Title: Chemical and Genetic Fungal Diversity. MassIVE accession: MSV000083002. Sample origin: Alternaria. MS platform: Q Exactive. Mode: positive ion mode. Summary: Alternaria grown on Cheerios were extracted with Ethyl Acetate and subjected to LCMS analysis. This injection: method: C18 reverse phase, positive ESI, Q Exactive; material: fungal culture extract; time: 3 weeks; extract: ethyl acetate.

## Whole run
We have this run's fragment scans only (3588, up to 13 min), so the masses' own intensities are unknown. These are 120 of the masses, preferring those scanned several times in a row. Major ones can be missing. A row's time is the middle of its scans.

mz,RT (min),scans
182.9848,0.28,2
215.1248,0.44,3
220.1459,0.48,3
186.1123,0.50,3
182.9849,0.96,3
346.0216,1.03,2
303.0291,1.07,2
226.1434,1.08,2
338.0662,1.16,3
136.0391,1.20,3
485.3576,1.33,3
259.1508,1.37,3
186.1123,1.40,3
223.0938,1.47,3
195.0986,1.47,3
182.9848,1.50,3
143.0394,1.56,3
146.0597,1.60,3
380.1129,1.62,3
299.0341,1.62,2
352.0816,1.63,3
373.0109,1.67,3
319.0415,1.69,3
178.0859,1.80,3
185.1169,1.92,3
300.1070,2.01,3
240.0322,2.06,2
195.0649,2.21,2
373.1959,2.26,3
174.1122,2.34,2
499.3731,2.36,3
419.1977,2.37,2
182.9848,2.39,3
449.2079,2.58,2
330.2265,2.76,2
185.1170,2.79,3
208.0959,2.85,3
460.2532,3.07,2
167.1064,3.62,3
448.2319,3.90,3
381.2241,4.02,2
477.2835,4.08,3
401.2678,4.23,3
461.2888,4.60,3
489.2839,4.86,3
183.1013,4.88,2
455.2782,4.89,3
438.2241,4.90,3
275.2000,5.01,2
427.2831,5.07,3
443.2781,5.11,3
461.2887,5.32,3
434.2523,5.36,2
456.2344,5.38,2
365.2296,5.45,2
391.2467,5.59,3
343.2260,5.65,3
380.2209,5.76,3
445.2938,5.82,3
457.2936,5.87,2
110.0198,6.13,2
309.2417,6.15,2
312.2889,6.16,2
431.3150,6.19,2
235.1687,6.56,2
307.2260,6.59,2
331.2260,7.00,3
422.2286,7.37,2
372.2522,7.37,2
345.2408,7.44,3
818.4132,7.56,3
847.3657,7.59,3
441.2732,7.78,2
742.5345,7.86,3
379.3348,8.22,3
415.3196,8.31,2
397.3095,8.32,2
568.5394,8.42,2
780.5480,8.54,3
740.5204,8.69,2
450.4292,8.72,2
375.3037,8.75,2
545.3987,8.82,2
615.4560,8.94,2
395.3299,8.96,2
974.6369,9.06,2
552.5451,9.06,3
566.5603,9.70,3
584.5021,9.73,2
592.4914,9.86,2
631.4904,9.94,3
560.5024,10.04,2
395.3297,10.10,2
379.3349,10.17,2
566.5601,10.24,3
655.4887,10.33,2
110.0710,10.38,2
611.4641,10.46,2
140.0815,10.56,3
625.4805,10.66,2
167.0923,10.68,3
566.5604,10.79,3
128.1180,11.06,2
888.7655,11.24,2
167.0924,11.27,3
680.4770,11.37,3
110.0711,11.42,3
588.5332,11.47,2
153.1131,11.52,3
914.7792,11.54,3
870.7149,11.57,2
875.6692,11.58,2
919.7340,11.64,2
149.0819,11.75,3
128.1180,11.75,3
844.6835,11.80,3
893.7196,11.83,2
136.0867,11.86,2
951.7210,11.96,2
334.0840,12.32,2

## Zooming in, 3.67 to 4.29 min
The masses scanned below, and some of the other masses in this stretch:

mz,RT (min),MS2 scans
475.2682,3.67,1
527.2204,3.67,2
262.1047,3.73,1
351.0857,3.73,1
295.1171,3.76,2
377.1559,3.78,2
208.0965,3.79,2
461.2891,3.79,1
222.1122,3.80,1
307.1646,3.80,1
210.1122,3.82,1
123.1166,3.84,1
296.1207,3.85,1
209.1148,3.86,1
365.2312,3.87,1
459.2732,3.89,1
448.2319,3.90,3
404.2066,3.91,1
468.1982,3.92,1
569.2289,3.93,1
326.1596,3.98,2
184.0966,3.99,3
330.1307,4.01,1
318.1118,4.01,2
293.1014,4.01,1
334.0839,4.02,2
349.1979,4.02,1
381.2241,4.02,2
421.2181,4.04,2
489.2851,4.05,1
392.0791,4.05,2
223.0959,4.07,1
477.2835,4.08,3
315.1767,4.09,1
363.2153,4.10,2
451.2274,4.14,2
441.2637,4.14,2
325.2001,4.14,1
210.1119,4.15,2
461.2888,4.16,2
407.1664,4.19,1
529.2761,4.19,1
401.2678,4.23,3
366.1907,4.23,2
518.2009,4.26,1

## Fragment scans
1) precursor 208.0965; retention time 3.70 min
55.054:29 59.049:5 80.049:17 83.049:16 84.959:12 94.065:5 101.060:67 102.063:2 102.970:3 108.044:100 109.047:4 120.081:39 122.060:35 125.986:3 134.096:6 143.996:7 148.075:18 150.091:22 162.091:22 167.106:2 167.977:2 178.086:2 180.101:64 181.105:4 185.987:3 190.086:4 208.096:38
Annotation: Composition C11H14NO3+; not identified further. Estimated probability 0.99.
Peak formulas, by exact mass: 55.054 C4H7+ | 59.049 C3H7O+ | 80.049 C5H6N+ | 83.049 C5H7O+ | 94.065 C6H8N+ | 101.060 C5H9O2+ | 108.044 C6H6NO+ | 120.081 C8H10N+ loss of C3H4O3 | 122.060 C7H8NO+ loss of C4H6O2 | 134.096 C9H12N+ loss of C2H2O3 | 148.075 C9H10NO+ loss of C2H4O2 | 150.091 C9H12NO+ loss of C2H2O2 | 162.091 C10H12NO+ loss of CH2O2 | 180.101 C10H14NO2+ loss of CO | 208.096 C11H14NO3+ precursor

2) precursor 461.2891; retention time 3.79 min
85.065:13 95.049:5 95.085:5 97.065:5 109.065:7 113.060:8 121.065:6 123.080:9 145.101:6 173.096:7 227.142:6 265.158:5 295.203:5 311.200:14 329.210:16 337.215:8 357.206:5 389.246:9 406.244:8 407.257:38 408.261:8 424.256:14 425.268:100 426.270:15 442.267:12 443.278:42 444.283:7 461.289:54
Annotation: Composition C27H41O6+; not identified further. Estimated probability 0.98.
Peak formulas, by exact mass: 85.065 C5H9O+ | 95.049 C6H7O+ | 95.085 C7H11+ | 97.065 C6H9O+ | 109.065 C7H9O+ | 113.060 C6H9O2+ | 121.065 C8H9O+ | 123.080 C8H11O+ | 145.101 C11H13+ | 173.096 C12H13O+ | 227.142 C16H19O+ | 311.200 C21H27O2+ | 329.210 C21H29O3+ | 357.206 C22H29O4+ | 389.246 C27H33O2+ | 407.257 C27H35O3+ loss of 3 H2O | 425.268 C27H37O4+ loss of 2 H2O | 443.278 C27H39O5+ loss of H2O | 461.289 C27H41O6+ precursor

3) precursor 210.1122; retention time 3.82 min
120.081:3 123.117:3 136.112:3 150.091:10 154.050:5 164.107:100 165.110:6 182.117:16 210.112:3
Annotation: Composition C11H16NO3+; not identified further. Estimated probability 1.00.
Peak formulas, by exact mass: 150.091 C9H12NO+ loss of C2H4O2 | 154.050 C7H8NO3+ loss of C4H8 | 164.107 C10H14NO+ loss of CH2O2 | 182.117 C10H16NO2+ loss of CO | 210.112 C11H16NO3+ precursor

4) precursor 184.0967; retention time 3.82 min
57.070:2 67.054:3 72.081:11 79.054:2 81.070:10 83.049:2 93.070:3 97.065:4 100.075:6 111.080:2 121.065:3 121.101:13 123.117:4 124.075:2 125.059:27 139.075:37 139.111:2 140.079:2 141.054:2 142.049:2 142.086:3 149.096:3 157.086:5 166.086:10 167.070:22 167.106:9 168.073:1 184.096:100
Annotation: Ion C9H14NO3+, likely [M+H]+ of C9H13NO3; structure open. Estimated probability 0.89.
Peak formulas, by exact mass: 57.070 C4H9+ | 67.054 C5H7+ | 72.081 C4H10N+ | 79.054 C6H7+ | 81.070 C6H9+ | 83.049 C5H7O+ | 93.070 C7H9+ loss of C2H5NO3 | 97.065 C6H9O+ loss of C3H5NO2 | 100.075 C5H10NO+ loss of C4H4O2 | 111.080 C7H11O+ loss of C2H3NO2 | 121.065 C8H9O+ loss of CH5NO2 | 124.075 C7H10NO+ loss of C2H4O2 | 125.059 C7H9O2+ loss of C2H5NO | 139.075 C8H11O2+ loss of CH3NO | 141.054 C7H9O3+ loss of C2H5N | 142.049 C6H8NO3+ loss of C3H6 | 142.086 C7H12NO2+ loss of C2H2O | 157.086 C8H13O3+ loss of HCN | 166.086 C9H12NO2+ loss of H2O | 167.070 C9H11O3+ loss of NH3 | 184.096 C9H14NO3+ precursor
Candidates for C9H13NO3 [M+H]+, with the chance of each: 3-Aipta, CC(=O)C1=C(O)C(C(C)C)NC1=O: 0.15 | other: 0.85

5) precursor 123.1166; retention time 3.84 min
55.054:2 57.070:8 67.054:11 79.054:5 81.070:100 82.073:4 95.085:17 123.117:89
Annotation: Composition C9H15+; not identified further. Estimated probability 1.00.
Peak formulas, by exact mass: 57.070 C4H9+ loss of C5H6 | 67.054 C5H7+ loss of C4H8 | 79.054 C6H7+ loss of C3H8 | 81.070 C6H9+ loss of C3H6 | 95.085 C7H11+ loss of C2H4 | 123.117 C9H15+ precursor

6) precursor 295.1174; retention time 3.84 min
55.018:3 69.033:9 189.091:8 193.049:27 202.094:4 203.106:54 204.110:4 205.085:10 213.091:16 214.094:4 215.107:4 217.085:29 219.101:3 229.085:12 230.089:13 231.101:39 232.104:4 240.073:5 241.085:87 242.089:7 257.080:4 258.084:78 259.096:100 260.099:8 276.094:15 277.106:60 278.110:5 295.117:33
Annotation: Ion C15H19O6+, likely [M+H]+ of C15H18O6; structure open. Estimated probability 0.97.
Peak formulas, by exact mass: 69.033 C4H5O+ | 189.091 C12H13O2+ | 193.049 C10H9O4+ | 203.106 C13H15O2+ loss of C2H4O4 | 205.085 C12H13O3+ loss of C3H6O3 | 213.091 C14H13O2+ | 215.107 C14H15O2+ loss of CH4O4 | 217.085 C13H13O3+ loss of C2H6O3 | 229.085 C14H13O3+ | 231.101 C14H15O3+ loss of CH2O2 + H2O | 241.085 C15H13O3+ loss of 3 H2O | 259.096 C15H15O4+ loss of 2 H2O | 277.106 C15H17O5+ loss of H2O | 295.117 C15H19O6+ precursor
Candidates for C15H18O6 [M+H]+, with the chance of each: COc1cc(O)c2c(c1)C1CC(O)C(O)CC1(C)OC2=O: 0.29 | Scytalol A, COc1cc(O)c2c(c1)C(O)C1CC(C)(O)OCC1C2=O: 0.03 | other: 0.68

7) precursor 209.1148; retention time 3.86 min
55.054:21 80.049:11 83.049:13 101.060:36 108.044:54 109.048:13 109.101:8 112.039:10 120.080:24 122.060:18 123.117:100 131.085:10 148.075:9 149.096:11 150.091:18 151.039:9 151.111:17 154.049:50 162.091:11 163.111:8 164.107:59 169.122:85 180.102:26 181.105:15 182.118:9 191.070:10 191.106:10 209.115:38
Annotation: Small ions: 169.122 C10H17O2+, 164.107 C10H14NO+, 163.111 C11H15O+, 151.111 C10H15O+, 150.091 C9H12NO+, 149.096 C10H13O+, 123.117 C9H15+, 109.101 C8H13+, 101.060 C5H9O2+, 83.049 C5H7O+, 55.054 C4H7+.

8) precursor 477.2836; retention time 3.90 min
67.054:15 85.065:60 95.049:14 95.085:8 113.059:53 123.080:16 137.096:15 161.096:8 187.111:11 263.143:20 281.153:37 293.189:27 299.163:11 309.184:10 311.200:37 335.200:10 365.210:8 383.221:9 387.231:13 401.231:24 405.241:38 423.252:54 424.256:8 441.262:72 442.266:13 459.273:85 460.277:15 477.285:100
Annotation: Composition C27H41O7+; not identified further. Estimated probability 0.95.
Peak formulas, by exact mass: 67.054 C5H7+ | 85.065 C5H9O+ | 95.049 C6H7O+ | 95.085 C7H11+ | 113.059 C6H9O2+ | 123.080 C8H11O+ | 137.096 C9H13O+ | 161.096 C11H13O+ | 187.111 C13H15O+ | 299.163 C19H23O3+ | 311.200 C21H27O2+ | 365.210 C24H29O3+ | 383.221 C24H31O4+ | 387.231 C27H31O2+ | 401.231 C24H33O5+ loss of C3H8O2 | 405.241 C27H33O3+ | 423.252 C27H35O4+ loss of 3 H2O | 441.262 C27H37O5+ loss of 2 H2O | 459.273 C27H39O6+ loss of H2O | 477.285 C27H41O7+ precursor

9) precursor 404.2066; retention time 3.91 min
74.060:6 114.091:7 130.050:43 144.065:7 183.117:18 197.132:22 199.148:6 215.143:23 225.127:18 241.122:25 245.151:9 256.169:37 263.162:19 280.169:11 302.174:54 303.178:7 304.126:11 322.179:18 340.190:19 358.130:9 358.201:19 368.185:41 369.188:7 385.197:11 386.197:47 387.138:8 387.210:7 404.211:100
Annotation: Losses from the precursor: H2O to 386.197, 2 H2O to 368.185, CH2O2 to 358.201, CH2O2 + H2O to 340.190. Small ions: 144.065 C6H10NO3+, 130.050 C5H8NO3+, 114.091 C6H12NO+, 74.060 C3H8NO+. Candidate ion formulas, none certain: C17H35NNaO6S+ 0.14.

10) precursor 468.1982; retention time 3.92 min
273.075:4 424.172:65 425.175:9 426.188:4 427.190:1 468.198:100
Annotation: Ion C24H31NNaO7+, likely [M+Na]+ of C24H31NO7; structure open. Estimated probability 0.71.
Peak formulas, by exact mass: 273.075 C15H13O5+ | 424.172 C22H27NNaO6+ loss of C2H4O | 426.188 C22H29NNaO6+ loss of C2H2O | 468.198 C24H31NNaO7+ precursor

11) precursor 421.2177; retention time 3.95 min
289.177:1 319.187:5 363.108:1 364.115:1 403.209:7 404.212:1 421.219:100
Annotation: Ion C21H34NaO7+, likely [M+Na]+ of C21H34O7; structure open. Estimated probability 0.95.
Peak formulas, by exact mass: 289.177 C16H26NaO3+ | 319.187 C17H28NaO4+ | 403.209 C21H32NaO6+ loss of H2O | 421.219 C21H34NaO7+ precursor

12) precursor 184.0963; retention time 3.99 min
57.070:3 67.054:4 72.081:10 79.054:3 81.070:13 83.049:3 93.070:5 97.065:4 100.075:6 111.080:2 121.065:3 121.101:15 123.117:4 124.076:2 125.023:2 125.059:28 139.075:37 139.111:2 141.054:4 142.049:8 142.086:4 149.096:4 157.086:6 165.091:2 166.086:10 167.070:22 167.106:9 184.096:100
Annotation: Ion C9H14NO3+, likely [M+H]+ of C9H13NO3; structure open. Estimated probability 0.92.
Peak formulas, by exact mass: 57.070 C4H9+ | 67.054 C5H7+ | 72.081 C4H10N+ | 79.054 C6H7+ | 81.070 C6H9+ | 83.049 C5H7O+ | 93.070 C7H9+ loss of C2H5NO3 | 97.065 C6H9O+ loss of C3H5NO2 | 100.075 C5H10NO+ loss of C4H4O2 | 111.080 C7H11O+ loss of C2H3NO2 | 121.065 C8H9O+ loss of CH5NO2 | 124.076 C7H10NO+ loss of C2H4O2 | 125.023 C6H5O3+ loss of C3H9N | 125.059 C7H9O2+ loss of C2H5NO | 139.075 C8H11O2+ loss of CH3NO | 141.054 C7H9O3+ loss of C2H5N | 142.049 C6H8NO3+ loss of C3H6 | 142.086 C7H12NO2+ loss of C2H2O | 157.086 C8H13O3+ loss of HCN | 166.086 C9H12NO2+ loss of H2O | 167.070 C9H11O3+ loss of NH3 | 184.096 C9H14NO3+ precursor
Candidates for C9H13NO3 [M+H]+, with the chance of each: 3-Aipta, CC(=O)C1=C(O)C(C(C)C)NC1=O: 0.20 | other: 0.80

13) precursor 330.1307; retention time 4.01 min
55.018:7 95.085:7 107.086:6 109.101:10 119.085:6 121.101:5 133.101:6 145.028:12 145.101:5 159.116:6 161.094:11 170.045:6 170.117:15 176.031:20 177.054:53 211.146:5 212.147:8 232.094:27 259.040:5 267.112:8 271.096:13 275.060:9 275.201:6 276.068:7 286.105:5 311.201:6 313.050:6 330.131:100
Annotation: Ion C16H21NNaO5+, likely [M+Na]+ of C16H21NO5; structure open. Estimated probability 0.79.
Peak formulas, by exact mass: 55.018 C3H3O+ | 95.085 C7H11+ | 107.086 C8H11+ | 109.101 C8H13+ | 119.085 C9H11+ | 133.101 C10H13+ | 145.028 C9H5O2+ | 145.101 C11H13+ | 159.116 C12H15+ | 161.094 C9H14NaO+ | 170.045 C7H8NO4+ | 170.117 C9H16NO2+ | 176.031 C7H7NNaO3+ | 177.054 C10H9O3+ | 232.094 C11H15NNaO3+ loss of C5H6O2 | 271.096 C16H15O4+ | 286.105 C14H17NNaO4+ loss of C2H4O | 330.131 C16H21NNaO5+ precursor
Candidates for C16H21NO5 [M+Na]+, with the chance of each: COc1ccc(OC)c(NC(=O)C2CCCCC2C(=O)O)c1: 0.20 | other: 0.80

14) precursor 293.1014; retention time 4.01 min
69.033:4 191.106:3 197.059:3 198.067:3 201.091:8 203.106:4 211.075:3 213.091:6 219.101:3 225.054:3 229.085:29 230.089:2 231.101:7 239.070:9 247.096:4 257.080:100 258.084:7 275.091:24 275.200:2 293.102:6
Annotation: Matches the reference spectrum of Altenuene. Formula C15H16O6, ion [M+H]+, structure COc1cc(O)c2c(c1)C1=CC(O)C(O)CC1(C)OC2=O. Isomers are not excluded.
Peak formulas, by exact mass: 191.106 C12H15O2+ | 197.059 C13H9O2+ | 201.091 C13H13O2+ loss of C2H4O4 | 203.106 C13H15O2+ loss of C2H2O4 | 211.075 C14H11O2+ | 213.091 C14H13O2+ loss of CH4O4 | 219.101 C13H15O3+ loss of C2H2O3 | 225.054 C14H9O3+ | 229.085 C14H13O3+ loss of CH2O2 + H2O | 231.101 C14H15O3+ loss of CH2O3 | 239.070 C15H11O3+ loss of 3 H2O | 247.096 C14H15O4+ loss of CH2O2 | 257.080 C15H13O4+ loss of 2 H2O | 275.091 C15H15O5+ loss of H2O | 293.102 C15H17O6+ precursor

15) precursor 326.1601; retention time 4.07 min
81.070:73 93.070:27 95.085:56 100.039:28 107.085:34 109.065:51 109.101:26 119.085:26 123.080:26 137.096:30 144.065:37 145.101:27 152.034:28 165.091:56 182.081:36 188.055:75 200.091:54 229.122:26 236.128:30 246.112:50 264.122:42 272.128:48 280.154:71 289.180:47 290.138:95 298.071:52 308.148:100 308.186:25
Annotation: Composition C16H24NO6+; not identified further. Estimated probability 0.99.
Peak formulas, by exact mass: 81.070 C6H9+ | 93.070 C7H9+ | 95.085 C7H11+ | 100.039 C4H6NO2+ | 107.085 C8H11+ | 109.065 C7H9O+ | 109.101 C8H13+ | 119.085 C9H11+ | 123.080 C8H11O+ | 137.096 C9H13O+ | 144.065 C6H10NO3+ | 145.101 C11H13+ | 152.034 C7H6NO3+ | 165.091 C10H13O2+ | 182.081 C9H12NO3+ | 188.055 C7H10NO5+ | 200.091 C9H14NO4+ | 229.122 C15H17O2+ | 236.128 C13H18NO3+ loss of C3H6O3 | 246.112 C14H16NO3+ | 264.122 C14H18NO4+ loss of C2H6O2 | 272.128 C16H18NO3+ loss of 3 H2O | 280.154 C15H22NO4+ loss of CH2O2 | 290.138 C16H20NO4+ loss of 2 H2O | 308.148 C16H22NO5+ loss of H2O

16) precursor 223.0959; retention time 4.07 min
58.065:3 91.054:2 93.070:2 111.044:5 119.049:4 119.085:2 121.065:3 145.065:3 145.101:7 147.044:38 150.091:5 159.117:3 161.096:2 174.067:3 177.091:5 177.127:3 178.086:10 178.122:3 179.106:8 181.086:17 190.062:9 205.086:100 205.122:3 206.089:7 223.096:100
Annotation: Ion C12H15O4+, likely [M+H]+ of C12H14O4; structure open. Estimated probability 0.96.
Peak formulas, by exact mass: 111.044 C6H7O2+ | 145.101 C11H13+ loss of CH2O4 | 147.044 C9H7O2+ loss of C3H8O2 | 177.091 C11H13O2+ loss of CH2O2 | 179.106 C11H15O2+ loss of CO2 | 181.086 C10H13O3+ loss of C2H2O | 205.086 C12H13O3+ loss of H2O | 223.096 C12H15O4+ precursor

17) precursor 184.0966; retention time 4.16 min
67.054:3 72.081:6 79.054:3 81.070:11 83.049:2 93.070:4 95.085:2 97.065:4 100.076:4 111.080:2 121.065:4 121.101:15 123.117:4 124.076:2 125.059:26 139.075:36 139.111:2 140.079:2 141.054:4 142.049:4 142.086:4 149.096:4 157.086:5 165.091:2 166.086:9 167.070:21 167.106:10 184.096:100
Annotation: Ion C9H14NO3+, likely [M+H]+ of C9H13NO3; structure open. Estimated probability 0.93.
Peak formulas, by exact mass: 67.054 C5H7+ | 72.081 C4H10N+ | 79.054 C6H7+ | 81.070 C6H9+ | 83.049 C5H7O+ | 93.070 C7H9+ loss of C2H5NO3 | 95.085 C7H11+ loss of C2H3NO3 | 97.065 C6H9O+ loss of C3H5NO2 | 100.076 C5H10NO+ loss of C4H4O2 | 111.080 C7H11O+ loss of C2H3NO2 | 121.065 C8H9O+ loss of CH5NO2 | 124.076 C7H10NO+ loss of C2H4O2 | 125.059 C7H9O2+ loss of C2H5NO | 139.075 C8H11O2+ loss of CH3NO | 141.054 C7H9O3+ loss of C2H5N | 142.049 C6H8NO3+ loss of C3H6 | 142.086 C7H12NO2+ loss of C2H2O | 157.086 C8H13O3+ loss of HCN | 166.086 C9H12NO2+ loss of H2O | 167.070 C9H11O3+ loss of NH3 | 184.096 C9H14NO3+ precursor
Candidates for C9H13NO3 [M+H]+, with the chance of each: 3-Aipta, CC(=O)C1=C(O)C(C(C)C)NC1=O: 0.20 | other: 0.80

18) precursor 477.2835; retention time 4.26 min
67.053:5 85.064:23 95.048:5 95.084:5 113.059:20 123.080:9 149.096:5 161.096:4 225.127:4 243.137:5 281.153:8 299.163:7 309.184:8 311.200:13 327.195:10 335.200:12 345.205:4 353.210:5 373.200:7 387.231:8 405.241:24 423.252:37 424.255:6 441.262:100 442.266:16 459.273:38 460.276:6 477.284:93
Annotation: Composition C27H41O7+; not identified further. Estimated probability 1.00.
Peak formulas, by exact mass: 67.053 C5H7+ | 85.064 C5H9O+ | 113.059 C6H9O2+ | 123.080 C8H11O+ | 149.096 C10H13O+ | 161.096 C11H13O+ | 225.127 C16H17O+ | 243.137 C16H19O2+ | 299.163 C19H23O3+ | 311.200 C21H27O2+ | 327.195 C21H27O3+ | 345.205 C21H29O4+ | 373.200 C22H29O5+ | 387.231 C27H31O2+ | 405.241 C27H33O3+ | 423.252 C27H35O4+ loss of 3 H2O | 441.262 C27H37O5+ loss of 2 H2O | 459.273 C27H39O6+ loss of H2O | 477.284 C27H41O7+ precursor

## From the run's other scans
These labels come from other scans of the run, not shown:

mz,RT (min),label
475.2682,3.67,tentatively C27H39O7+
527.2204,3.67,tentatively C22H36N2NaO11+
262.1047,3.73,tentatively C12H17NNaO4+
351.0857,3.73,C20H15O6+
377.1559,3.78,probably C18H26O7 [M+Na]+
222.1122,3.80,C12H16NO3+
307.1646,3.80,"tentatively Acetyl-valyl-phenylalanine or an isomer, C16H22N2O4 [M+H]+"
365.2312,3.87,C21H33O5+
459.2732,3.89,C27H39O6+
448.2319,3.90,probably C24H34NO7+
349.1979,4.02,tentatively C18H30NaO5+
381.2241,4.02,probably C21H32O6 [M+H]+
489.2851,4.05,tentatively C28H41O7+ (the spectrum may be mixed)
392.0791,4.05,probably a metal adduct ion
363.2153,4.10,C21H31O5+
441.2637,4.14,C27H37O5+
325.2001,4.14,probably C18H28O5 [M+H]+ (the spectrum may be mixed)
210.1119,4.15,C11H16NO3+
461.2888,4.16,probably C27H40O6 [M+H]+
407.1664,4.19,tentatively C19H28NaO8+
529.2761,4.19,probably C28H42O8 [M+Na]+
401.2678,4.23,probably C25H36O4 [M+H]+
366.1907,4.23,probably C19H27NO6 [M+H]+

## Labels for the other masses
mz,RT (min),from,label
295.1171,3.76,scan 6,probably C15H18O6 [M+H]+
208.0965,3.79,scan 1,C11H14NO3+
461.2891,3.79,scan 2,C27H41O6+
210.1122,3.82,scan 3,C11H16NO3+
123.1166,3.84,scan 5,C9H15+
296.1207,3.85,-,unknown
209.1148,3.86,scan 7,unknown
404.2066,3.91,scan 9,unknown
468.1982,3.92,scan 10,probably C24H31NO7 [M+Na]+
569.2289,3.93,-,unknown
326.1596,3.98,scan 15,C16H24NO6+
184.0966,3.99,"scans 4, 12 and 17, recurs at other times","probably C9H13NO3 [M+H]+ (perhaps background, or a peak's tail)"
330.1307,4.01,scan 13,probably C16H21NO5 [M+Na]+
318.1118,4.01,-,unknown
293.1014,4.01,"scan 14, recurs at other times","putatively Altenuene, C15H16O6 [M+H]+ (perhaps background, or a peak's tail)"
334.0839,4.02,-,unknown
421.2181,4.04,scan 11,probably C21H34O7 [M+Na]+
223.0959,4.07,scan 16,probably C12H14O4 [M+H]+
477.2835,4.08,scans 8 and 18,C27H41O7+
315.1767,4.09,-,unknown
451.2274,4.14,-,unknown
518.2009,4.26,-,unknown